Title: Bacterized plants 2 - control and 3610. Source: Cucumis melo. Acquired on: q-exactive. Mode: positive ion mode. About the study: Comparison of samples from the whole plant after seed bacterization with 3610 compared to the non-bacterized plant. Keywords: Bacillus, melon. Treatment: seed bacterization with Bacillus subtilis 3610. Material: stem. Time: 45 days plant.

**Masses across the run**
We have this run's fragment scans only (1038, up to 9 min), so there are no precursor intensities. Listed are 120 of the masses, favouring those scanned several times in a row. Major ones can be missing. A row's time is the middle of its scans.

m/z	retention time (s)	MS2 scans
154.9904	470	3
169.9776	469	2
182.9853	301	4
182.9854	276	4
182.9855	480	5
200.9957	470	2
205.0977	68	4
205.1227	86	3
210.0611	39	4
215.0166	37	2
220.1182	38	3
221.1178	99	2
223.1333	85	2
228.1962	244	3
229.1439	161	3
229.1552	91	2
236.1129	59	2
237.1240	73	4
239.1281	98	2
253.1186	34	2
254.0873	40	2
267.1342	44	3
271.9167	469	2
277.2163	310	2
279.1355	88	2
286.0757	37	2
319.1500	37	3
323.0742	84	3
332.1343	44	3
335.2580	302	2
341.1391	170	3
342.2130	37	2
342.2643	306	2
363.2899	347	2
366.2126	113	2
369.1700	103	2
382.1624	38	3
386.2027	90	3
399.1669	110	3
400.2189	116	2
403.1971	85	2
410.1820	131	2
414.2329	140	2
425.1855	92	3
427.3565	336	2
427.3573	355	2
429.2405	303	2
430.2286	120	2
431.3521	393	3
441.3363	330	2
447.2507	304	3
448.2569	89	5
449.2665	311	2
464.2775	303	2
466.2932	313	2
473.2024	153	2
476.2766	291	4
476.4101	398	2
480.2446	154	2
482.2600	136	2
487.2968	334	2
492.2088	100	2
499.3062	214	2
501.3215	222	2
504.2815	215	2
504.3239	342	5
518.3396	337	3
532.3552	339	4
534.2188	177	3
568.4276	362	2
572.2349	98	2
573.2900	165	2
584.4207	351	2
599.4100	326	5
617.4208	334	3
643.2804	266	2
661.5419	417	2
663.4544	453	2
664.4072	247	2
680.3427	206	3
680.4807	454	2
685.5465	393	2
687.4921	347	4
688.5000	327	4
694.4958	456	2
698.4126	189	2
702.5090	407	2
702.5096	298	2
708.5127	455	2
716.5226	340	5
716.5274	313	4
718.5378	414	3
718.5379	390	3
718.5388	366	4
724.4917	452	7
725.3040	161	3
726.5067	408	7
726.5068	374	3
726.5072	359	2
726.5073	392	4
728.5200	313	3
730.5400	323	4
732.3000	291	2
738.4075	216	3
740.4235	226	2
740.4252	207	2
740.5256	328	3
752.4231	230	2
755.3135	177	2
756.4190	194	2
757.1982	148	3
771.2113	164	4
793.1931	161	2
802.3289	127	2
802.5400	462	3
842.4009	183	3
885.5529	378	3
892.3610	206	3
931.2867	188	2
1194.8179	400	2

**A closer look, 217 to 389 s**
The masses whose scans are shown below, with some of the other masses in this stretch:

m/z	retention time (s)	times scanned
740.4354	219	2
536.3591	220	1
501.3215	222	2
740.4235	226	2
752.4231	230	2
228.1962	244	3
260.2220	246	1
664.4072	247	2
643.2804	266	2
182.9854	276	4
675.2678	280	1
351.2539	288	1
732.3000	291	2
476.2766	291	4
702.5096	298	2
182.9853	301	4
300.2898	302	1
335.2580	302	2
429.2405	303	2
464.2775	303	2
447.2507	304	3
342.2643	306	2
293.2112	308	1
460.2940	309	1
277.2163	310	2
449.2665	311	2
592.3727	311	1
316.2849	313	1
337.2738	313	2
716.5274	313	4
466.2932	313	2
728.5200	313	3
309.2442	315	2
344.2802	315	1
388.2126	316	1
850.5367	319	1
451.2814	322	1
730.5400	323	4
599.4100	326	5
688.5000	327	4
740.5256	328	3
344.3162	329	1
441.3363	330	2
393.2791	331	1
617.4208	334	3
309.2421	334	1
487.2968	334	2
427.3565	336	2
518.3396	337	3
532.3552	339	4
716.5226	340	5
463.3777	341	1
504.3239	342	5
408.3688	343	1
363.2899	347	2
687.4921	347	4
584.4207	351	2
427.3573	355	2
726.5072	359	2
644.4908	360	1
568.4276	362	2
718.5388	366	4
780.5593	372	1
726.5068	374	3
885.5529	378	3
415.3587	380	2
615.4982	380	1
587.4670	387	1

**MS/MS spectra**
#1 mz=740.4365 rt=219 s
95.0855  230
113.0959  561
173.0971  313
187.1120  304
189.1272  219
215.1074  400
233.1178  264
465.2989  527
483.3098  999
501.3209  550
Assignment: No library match. Ranked ion formulas (unconfirmed): C42H62NO10+, score 0.32. Fragments with one fitting formula: 113.0959 C7H13O+, 95.0855 C7H11+.

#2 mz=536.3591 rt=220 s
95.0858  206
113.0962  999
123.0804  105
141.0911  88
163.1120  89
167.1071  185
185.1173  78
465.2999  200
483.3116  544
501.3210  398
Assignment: [M+NH4]+ of C30H46O7; best candidate, uncertain: Cucurbitacin R, CC(C)(O)CCC(=O)C(C)(O)C1C(O)CC2(C)C3CC=C4C(CC(O)C(=O)C4(C)C)C3(C)C(=O)CC12C. (p = 0.55). Likely class: Steroids and steroid derivatives.
Ranked candidates for C30H46O7 [M+NH4]+:
- Cucurbitacin R, CC(C)(O)CCC(=O)C(C)(O)C1C(O)CC2(C)C3CC=C4C(CC(O)C(=O)C4(C)C)C3(C)C(=O)CC12C, p=0.55
- something else, p=0.45
Peak assignments:
- 501.3210 = C30H45O6+ loss of H2O + NH3
- 483.3116 = C30H43O5+ loss of 2 H2O + NH3
- 465.2999 = C30H41O4+
- 185.1173 = C10H17O3+
- 167.1071 = C10H15O2+
- 163.1120 = C11H15O+
- 141.0911 = C8H13O2+
- 123.0804 = C8H11O+
- 113.0962 = C7H13O+
- 95.0858 = C7H11+

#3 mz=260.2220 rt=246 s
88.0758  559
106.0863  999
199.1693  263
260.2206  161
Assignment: [M+H]+ of C14H29NO3, probably N,N-bis(2-hydroxyethyl)decanamide, CCCCCCCCCC(=O)N(CCO)CCO. (p = 0.77). Likely class: Fatty Acyls.
Ranked candidates for C14H29NO3 [M+H]+:
- N,N-bis(2-hydroxyethyl)decanamide, CCCCCCCCCC(=O)N(CCO)CCO, p=0.77
- something else, p=0.23
Peak assignments:
- 260.2206 = C14H30NO3+ precursor
- 199.1693 = C12H23O2+ loss of C2H7NO
- 106.0863 = C4H12NO2+ (*N(CCO)CCO)
- 88.0758 = C4H10NO+

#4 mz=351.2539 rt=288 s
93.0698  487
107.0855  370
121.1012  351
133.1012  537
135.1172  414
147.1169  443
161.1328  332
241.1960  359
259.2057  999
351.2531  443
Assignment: Ion C21H35O4+, likely [M+H]+ of C21H34O4; structure open. (p = 0.92).
Peak assignments:
- 351.2531 = C21H35O4+ precursor
- 259.2057 = C18H27O+ loss of C3H8O3
- 241.1960 = C18H25+
- 161.1328 = C12H17+
- 147.1169 = C11H15+
- 135.1172 = C10H15+
- 133.1012 = C10H13+
- 121.1012 = C9H13+
- 107.0855 = C8H11+
- 93.0698 = C7H9+

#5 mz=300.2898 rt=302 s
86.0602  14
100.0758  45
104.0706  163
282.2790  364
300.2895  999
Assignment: Tentatively the lipid SPB 18:1;O2 (C18H37NO2, [M+H]+). (p = 0.57).
Peak assignments:
- 300.2895 = C18H38NO2+ precursor
- 282.2790 = C18H36NO+ loss of H2O
- 104.0706 = C4H10NO2+
- 100.0758 = C5H10NO+

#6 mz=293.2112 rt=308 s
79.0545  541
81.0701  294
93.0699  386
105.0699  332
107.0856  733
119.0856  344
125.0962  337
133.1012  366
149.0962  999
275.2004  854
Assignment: Tentatively the lipid FA 18:4;O (C18H28O3, [M+H]+). (p = 0.54).
Peak assignments:
- 275.2004 = C18H27O2+ loss of H2O
- 149.0962 = C10H13O+
- 133.1012 = C10H13+
- 125.0962 = C8H13O+
- 119.0856 = C9H11+
- 107.0856 = C8H11+
- 105.0699 = C8H9+
- 93.0699 = C7H9+
- 81.0701 = C6H9+
- 79.0545 = C6H7+

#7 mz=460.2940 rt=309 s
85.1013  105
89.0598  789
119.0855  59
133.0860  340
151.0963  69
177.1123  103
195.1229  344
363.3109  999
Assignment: [M+NH4]+ of C20H42O8S; probably CCCCCCCCCCCCOCCOCCOCCOCCOS(=O)(=O)O or a near isomer. (p = 0.75). Likely class: Organic sulfuric acids and derivatives.
Peak assignments:
- 363.3109 = C20H43O5+ loss of H3NO3S
- 195.1229 = C8H19O5+
- 177.1123 = C8H17O4+
- 151.0963 = C6H15O4+
- 133.0860 = C6H13O3+
- 119.0855 = C9H11+
- 89.0598 = C4H9O2+
- 85.1013 = C6H13+

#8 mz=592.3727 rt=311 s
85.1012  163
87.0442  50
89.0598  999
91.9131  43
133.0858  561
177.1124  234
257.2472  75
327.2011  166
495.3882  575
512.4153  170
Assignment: Tentatively CCCCCCCCCCCCOCCOCCOCCOCCOCCOCCOCCOS(=O)(=O)O or a related isomer (C26H54O11S, [M+NH4]+). (p = 0.57). Likely class: Organic sulfuric acids and derivatives.
Peak assignments:
- 495.3882 = C26H55O8+ loss of H3NO3S
- 327.2011 = C14H31O8+
- 257.2472 = C16H33O2+
- 177.1124 = C8H17O4+
- 133.0858 = C6H13O3+
- 89.0598 = C4H9O2+
- 87.0442 = C4H7O2+
- 85.1012 = C6H13+

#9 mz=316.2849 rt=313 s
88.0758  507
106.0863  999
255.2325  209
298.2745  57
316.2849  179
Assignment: [M+H]+ of C18H37NO3; probably N,N-bis(2-hydroxyethyl)tetradecanamide, CCCCCCCCCCCCCC(=O)N(CCO)CCO or a near isomer. (p = 0.73). Likely class: Fatty Acyls.
Peak assignments:
- 316.2849 = C18H38NO3+ precursor
- 298.2745 = C18H36NO2+ loss of H2O
- 255.2325 = C16H31O2+ loss of C2H7NO
- 106.0863 = C4H12NO2+
- 88.0758 = C4H10NO+

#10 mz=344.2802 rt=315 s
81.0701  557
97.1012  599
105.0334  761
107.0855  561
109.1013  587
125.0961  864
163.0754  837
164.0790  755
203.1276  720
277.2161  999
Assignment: Best ion formula, uncertain: C19H38NO4+. (p = 0.55).
Peak assignments:
- 277.2161 = C18H29O2+
- 203.1276 = C10H19O4+
- 163.0754 = C10H11O2+
- 125.0961 = C8H13O+
- 109.1013 = C8H13+
- 107.0855 = C8H11+
- 105.0334 = C7H5O+
- 97.1012 = C7H13+
- 81.0701 = C6H9+

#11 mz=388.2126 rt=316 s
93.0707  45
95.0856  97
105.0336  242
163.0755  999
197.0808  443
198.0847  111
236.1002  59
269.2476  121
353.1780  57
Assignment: Best ion formula, uncertain: C22H30NO5+. (p = 0.74).
Peak assignments:
- 197.0808 = C10H13O4+
- 163.0755 = C10H11O2+
- 105.0336 = C7H5O+
- 95.0856 = C7H11+
- 93.0707 = C7H9+

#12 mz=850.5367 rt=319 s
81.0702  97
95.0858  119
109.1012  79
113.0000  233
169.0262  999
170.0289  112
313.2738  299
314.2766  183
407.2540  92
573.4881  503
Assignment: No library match. Formula: undetermined. Fragments with one fitting formula: 109.1012 C8H13+, 95.0858 C7H11+, 81.0702 C6H9+.

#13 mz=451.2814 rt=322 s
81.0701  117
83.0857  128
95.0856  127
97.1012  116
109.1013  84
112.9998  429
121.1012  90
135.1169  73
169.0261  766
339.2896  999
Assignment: Tentatively CCCCCCCCC=CCCCCCCCC(=O)OCC(O)COP(=O)(O)OC or a related isomer (C22H43O7P, [M+H]+). (p = 0.63). Likely class: Glycerophospholipids.
Peak assignments:
- 339.2896 = C21H39O3+
- 169.0261 = C4H10O5P+
- 135.1169 = C10H15+
- 121.1012 = C9H13+
- 112.9998 = CH6O4P+
- 109.1013 = C8H13+
- 97.1012 = C7H13+
- 95.0856 = C7H11+
- 83.0857 = C6H11+
- 81.0701 = C6H9+

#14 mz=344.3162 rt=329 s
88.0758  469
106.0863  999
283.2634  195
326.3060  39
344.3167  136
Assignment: [M+H]+ of C20H41NO3; probably N,N-bis(2-hydroxyethyl)hexadecanamide, CCCCCCCCCCCCCCCC(=O)N(CCO)CCO or a near isomer. (p = 0.78). Likely class: Fatty Acyls.
Peak assignments:
- 344.3167 = C20H42NO3+ precursor
- 283.2634 = C18H35O2+ loss of C2H7NO
- 106.0863 = C4H12NO2+
- 88.0758 = C4H10NO+

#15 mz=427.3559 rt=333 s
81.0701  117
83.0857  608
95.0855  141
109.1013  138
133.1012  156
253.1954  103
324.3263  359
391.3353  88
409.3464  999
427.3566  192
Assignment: Ion C29H47O2+, likely [M+H]+ of C29H46O2; structure open. (p = 0.71). Likely class: Steroids and steroid derivatives.
Peak assignments:
- 427.3566 = C29H47O2+ precursor
- 409.3464 = C29H45O+ loss of H2O
- 391.3353 = C29H43+ loss of 2 H2O
- 253.1954 = C19H25+
- 133.1012 = C10H13+
- 109.1013 = C8H13+
- 95.0855 = C7H11+
- 83.0857 = C6H11+
- 81.0701 = C6H9+

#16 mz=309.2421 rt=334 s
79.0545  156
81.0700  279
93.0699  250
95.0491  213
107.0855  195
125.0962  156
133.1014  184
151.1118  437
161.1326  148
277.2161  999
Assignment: Probably FA 18:3;O methyl ester, C19H32O3, as [M+H]+. (p = 0.75).
Peak assignments:
- 277.2161 = C18H29O2+ loss of CH4O
- 161.1326 = C12H17+
- 151.1118 = C10H15O+
- 133.1014 = C10H13+
- 125.0962 = C8H13O+
- 107.0855 = C8H11+
- 95.0491 = C6H7O+
- 93.0699 = C7H9+
- 81.0700 = C6H9+
- 79.0545 = C6H7+

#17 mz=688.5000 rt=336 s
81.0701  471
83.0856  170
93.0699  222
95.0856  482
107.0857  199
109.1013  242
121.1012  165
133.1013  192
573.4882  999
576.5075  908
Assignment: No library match. Formula: undetermined. Fragments with one fitting formula: 133.1013 C10H13+, 121.1012 C9H13+, 109.1013 C8H13+, 107.0857 C8H11+, 95.0856 C7H11+, 93.0699 C7H9+, 83.0856 C6H11+, 81.0701 C6H9+.

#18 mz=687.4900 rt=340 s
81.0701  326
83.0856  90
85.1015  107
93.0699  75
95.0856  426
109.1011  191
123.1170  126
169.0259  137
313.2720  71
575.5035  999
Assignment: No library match. Formula: undetermined. Fragments with one fitting formula: 123.1170 C9H15+, 109.1011 C8H13+, 95.0856 C7H11+, 93.0699 C7H9+, 85.1015 C6H13+, 83.0856 C6H11+, 81.0701 C6H9+.

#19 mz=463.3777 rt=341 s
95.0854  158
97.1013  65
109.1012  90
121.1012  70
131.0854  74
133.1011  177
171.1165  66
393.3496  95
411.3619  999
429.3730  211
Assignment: Ion formula C29H51O4+; adduct and structure open.

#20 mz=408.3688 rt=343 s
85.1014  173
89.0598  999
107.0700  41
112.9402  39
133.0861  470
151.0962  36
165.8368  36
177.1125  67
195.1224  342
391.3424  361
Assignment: Tentatively 2-[2-[2-(2-tetradecoxyethoxy)ethoxy]ethoxy]ethanol, CCCCCCCCCCCCCCOCCOCCOCCOCCO or a related isomer (C22H46O5, [M+NH4]+). (p = 0.67). Likely class: Organooxygen compounds.
Peak assignments:
- 391.3424 = C22H47O5+ loss of NH3
- 195.1224 = C8H19O5+
- 107.0700 = C4H11O3+
- 85.1014 = C6H13+

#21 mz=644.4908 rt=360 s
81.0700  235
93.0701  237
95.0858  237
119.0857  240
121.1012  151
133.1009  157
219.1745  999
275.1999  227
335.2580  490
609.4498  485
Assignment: Ion C39H66NO6+, likely [M+NH4]+ of C39H62O6; structure open. (p = 0.80).
Ranked candidates for C39H62O6 [M+NH4]+:
- CCC=CCC=CCC=CCCCCCCCC(=O)OCC(CO)OC(=O)CCCCCCCC1C=CC(=O)C1CC=CCC (in silico), p=0.05
- CCC=CCC=CCC=CCCCCCCCC(=O)OC(CO)COC(=O)CCCCCCCC1C=CC(=O)C1CC=CCC (in silico), p=0.04
- CCC=CCC=CCC=CCCCCCCCC(=O)OCC(O)COC(=O)CCCCCCCC1C=CC(=O)C1CC=CCC (in silico), p=0.03
- something else, p=0.88
Peak assignments:
- 609.4498 = C39H61O5+ loss of H2O + NH3
- 335.2580 = C21H35O3+
- 275.1999 = C18H27O2+
- 219.1745 = C15H23O+
- 133.1009 = C10H13+
- 121.1012 = C9H13+
- 119.0857 = C9H11+
- 95.0858 = C7H11+
- 93.0701 = C7H9+
- 81.0700 = C6H9+

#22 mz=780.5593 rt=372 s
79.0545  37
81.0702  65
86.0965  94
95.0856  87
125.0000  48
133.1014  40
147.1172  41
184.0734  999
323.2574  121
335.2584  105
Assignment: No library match. Formula: undetermined. Fragments with one fitting formula: 95.0856 C7H11+, 86.0965 C5H12N+, 81.0702 C6H9+.

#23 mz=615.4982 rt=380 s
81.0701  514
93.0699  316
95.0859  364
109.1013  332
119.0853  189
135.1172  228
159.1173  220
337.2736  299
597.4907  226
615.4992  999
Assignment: Ion C39H67O5+, likely [M+H]+ of C39H66O5; structure open. (p = 0.85). Likely class: Glycerolipids.
Peak assignments:
- 615.4992 = C39H67O5+ precursor
- 337.2736 = C21H37O3+
- 159.1173 = C12H15+
- 135.1172 = C10H15+
- 119.0853 = C9H11+
- 109.1013 = C8H13+
- 95.0859 = C7H11+
- 93.0699 = C7H9+
- 81.0701 = C6H9+

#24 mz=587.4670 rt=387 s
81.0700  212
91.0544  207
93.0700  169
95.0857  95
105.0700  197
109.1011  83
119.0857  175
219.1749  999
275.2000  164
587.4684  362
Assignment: Best ion formula, uncertain: C37H63O5+. This ion alone may not settle the call. (p = 0.76).
Peak assignments:
- 587.4684 = C37H63O5+ precursor
- 275.2000 = C18H27O2+
- 219.1749 = C15H23O+
- 119.0857 = C9H11+
- 109.1011 = C8H13+
- 105.0700 = C8H9+
- 95.0857 = C7H11+
- 93.0700 = C7H9+
- 91.0544 = C7H7+
- 81.0700 = C6H9+

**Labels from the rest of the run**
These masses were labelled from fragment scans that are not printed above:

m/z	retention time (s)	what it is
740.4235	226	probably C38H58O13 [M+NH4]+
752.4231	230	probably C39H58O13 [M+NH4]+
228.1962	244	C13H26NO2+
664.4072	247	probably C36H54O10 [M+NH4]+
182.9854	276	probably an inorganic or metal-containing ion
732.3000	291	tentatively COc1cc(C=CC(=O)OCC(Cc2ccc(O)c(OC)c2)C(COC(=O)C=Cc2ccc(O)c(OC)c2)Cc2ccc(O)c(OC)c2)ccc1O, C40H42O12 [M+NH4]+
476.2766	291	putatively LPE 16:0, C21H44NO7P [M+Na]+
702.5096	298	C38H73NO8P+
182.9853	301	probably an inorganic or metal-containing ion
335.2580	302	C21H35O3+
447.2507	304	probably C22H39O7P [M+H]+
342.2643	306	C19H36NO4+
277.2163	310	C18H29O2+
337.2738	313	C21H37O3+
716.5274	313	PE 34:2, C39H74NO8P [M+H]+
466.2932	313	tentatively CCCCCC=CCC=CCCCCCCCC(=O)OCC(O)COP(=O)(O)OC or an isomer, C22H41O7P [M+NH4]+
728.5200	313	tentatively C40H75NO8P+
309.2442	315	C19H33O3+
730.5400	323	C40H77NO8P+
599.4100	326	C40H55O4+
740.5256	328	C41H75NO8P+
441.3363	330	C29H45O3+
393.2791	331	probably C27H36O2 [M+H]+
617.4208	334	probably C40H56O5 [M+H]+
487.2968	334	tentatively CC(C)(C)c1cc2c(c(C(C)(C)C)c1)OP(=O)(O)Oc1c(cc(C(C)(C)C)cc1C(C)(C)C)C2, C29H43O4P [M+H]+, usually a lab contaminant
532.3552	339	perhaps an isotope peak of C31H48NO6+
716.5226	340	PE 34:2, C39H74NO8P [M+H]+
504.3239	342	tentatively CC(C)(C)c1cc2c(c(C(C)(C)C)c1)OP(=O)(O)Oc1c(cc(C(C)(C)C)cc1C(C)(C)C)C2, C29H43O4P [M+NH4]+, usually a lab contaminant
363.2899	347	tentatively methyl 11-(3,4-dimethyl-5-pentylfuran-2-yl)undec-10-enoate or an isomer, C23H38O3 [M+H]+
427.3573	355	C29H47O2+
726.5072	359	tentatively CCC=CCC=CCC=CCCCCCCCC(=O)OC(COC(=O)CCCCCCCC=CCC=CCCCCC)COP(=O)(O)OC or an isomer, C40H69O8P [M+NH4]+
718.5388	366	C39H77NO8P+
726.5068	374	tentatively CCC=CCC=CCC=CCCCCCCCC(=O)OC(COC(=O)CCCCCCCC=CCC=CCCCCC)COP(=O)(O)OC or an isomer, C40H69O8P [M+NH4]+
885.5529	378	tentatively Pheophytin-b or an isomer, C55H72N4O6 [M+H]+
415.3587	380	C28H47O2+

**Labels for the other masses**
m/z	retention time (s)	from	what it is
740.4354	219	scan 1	unknown
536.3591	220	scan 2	tentatively Cucurbitacin R, C30H46O7 [M+NH4]+
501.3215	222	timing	probably [M+H-H2O]+ of the molecule that gives 536.3591 (tentatively Cucurbitacin R)
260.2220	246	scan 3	likely N,N-bis(2-hydroxyethyl)decanamide, C14H29NO3 [M+H]+, usually a lab contaminant
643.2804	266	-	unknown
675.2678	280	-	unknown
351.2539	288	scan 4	probably C21H34O4 [M+H]+
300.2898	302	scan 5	tentatively SPB 18:1;O2, C18H37NO2 [M+H]+
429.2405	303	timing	probably [M+H-H2O]+ of the molecule that gives 447.2507 (C22H39O7P)
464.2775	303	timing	probably [M+NH4]+ of the molecule that gives 447.2507 (C22H39O7P)
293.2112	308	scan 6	tentatively FA 18:4;O, C18H28O3 [M+H]+
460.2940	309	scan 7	likely CCCCCCCCCCCCOCCOCCOCCOCCOS(=O)(=O)O or an isomer, C20H42O8S [M+NH4]+, usually a lab contaminant
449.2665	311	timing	probably [M+H]+ of the molecule that gives 466.2932 (tentatively CCCCCC=CCC=CCCCCCCCC(=O)OCC(O)COP(=O)(O)OC or an isomer)
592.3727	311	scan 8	tentatively CCCCCCCCCCCCOCCOCCOCCOCCOCCOCCOCCOS(=O)(=O)O or an isomer, C26H54O11S [M+NH4]+, usually a lab contaminant
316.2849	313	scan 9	likely N,N-bis(2-hydroxyethyl)tetradecanamide or an isomer, C18H37NO3 [M+H]+, usually a lab contaminant
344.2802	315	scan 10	tentatively C19H38NO4+
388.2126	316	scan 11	tentatively C22H30NO5+
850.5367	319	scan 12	unknown
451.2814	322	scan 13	tentatively CCCCCCCCC=CCCCCCCCC(=O)OCC(O)COP(=O)(O)OC or an isomer, C22H43O7P [M+H]+
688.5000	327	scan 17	unknown
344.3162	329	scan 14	likely N,N-bis(2-hydroxyethyl)hexadecanamide or an isomer, C20H41NO3 [M+H]+, usually a lab contaminant
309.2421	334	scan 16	likely FA 18:3;O methyl ester, C19H32O3 [M+H]+
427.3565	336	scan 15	probably C29H46O2 [M+H]+
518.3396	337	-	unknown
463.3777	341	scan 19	probably C29H51O4+
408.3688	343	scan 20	tentatively 2-[2-[2-(2-tetradecoxyethoxy)ethoxy]ethoxy]ethanol or an isomer, C22H46O5 [M+NH4]+, usually a lab contaminant
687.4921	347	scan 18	unknown
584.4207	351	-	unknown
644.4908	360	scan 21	probably C39H62O6 [M+NH4]+
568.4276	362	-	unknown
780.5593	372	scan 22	unknown
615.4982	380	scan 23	probably C39H66O5 [M+H]+
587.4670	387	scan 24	tentatively C37H63O5+

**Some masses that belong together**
- At 220 s, 2 masses probably come from one molecule, tentatively Cucurbitacin R (C30H46O7): 536.3591 [M+NH4]+ and 501.3215 [M+H-H2O]+.
- At 304 s, 3 masses probably come from one molecule, C22H39O7P: 447.2507 [M+H]+, 464.2775 [M+NH4]+ and 429.2405 [M+H-H2O]+.
- At 313 s, 2 masses probably come from one molecule, tentatively CCCCCC=CCC=CCCCCCCCC(=O)OCC(O)COP(=O)(O)OC or an isomer (C22H41O7P): 466.2932 [M+NH4]+ and 449.2665 [M+H]+.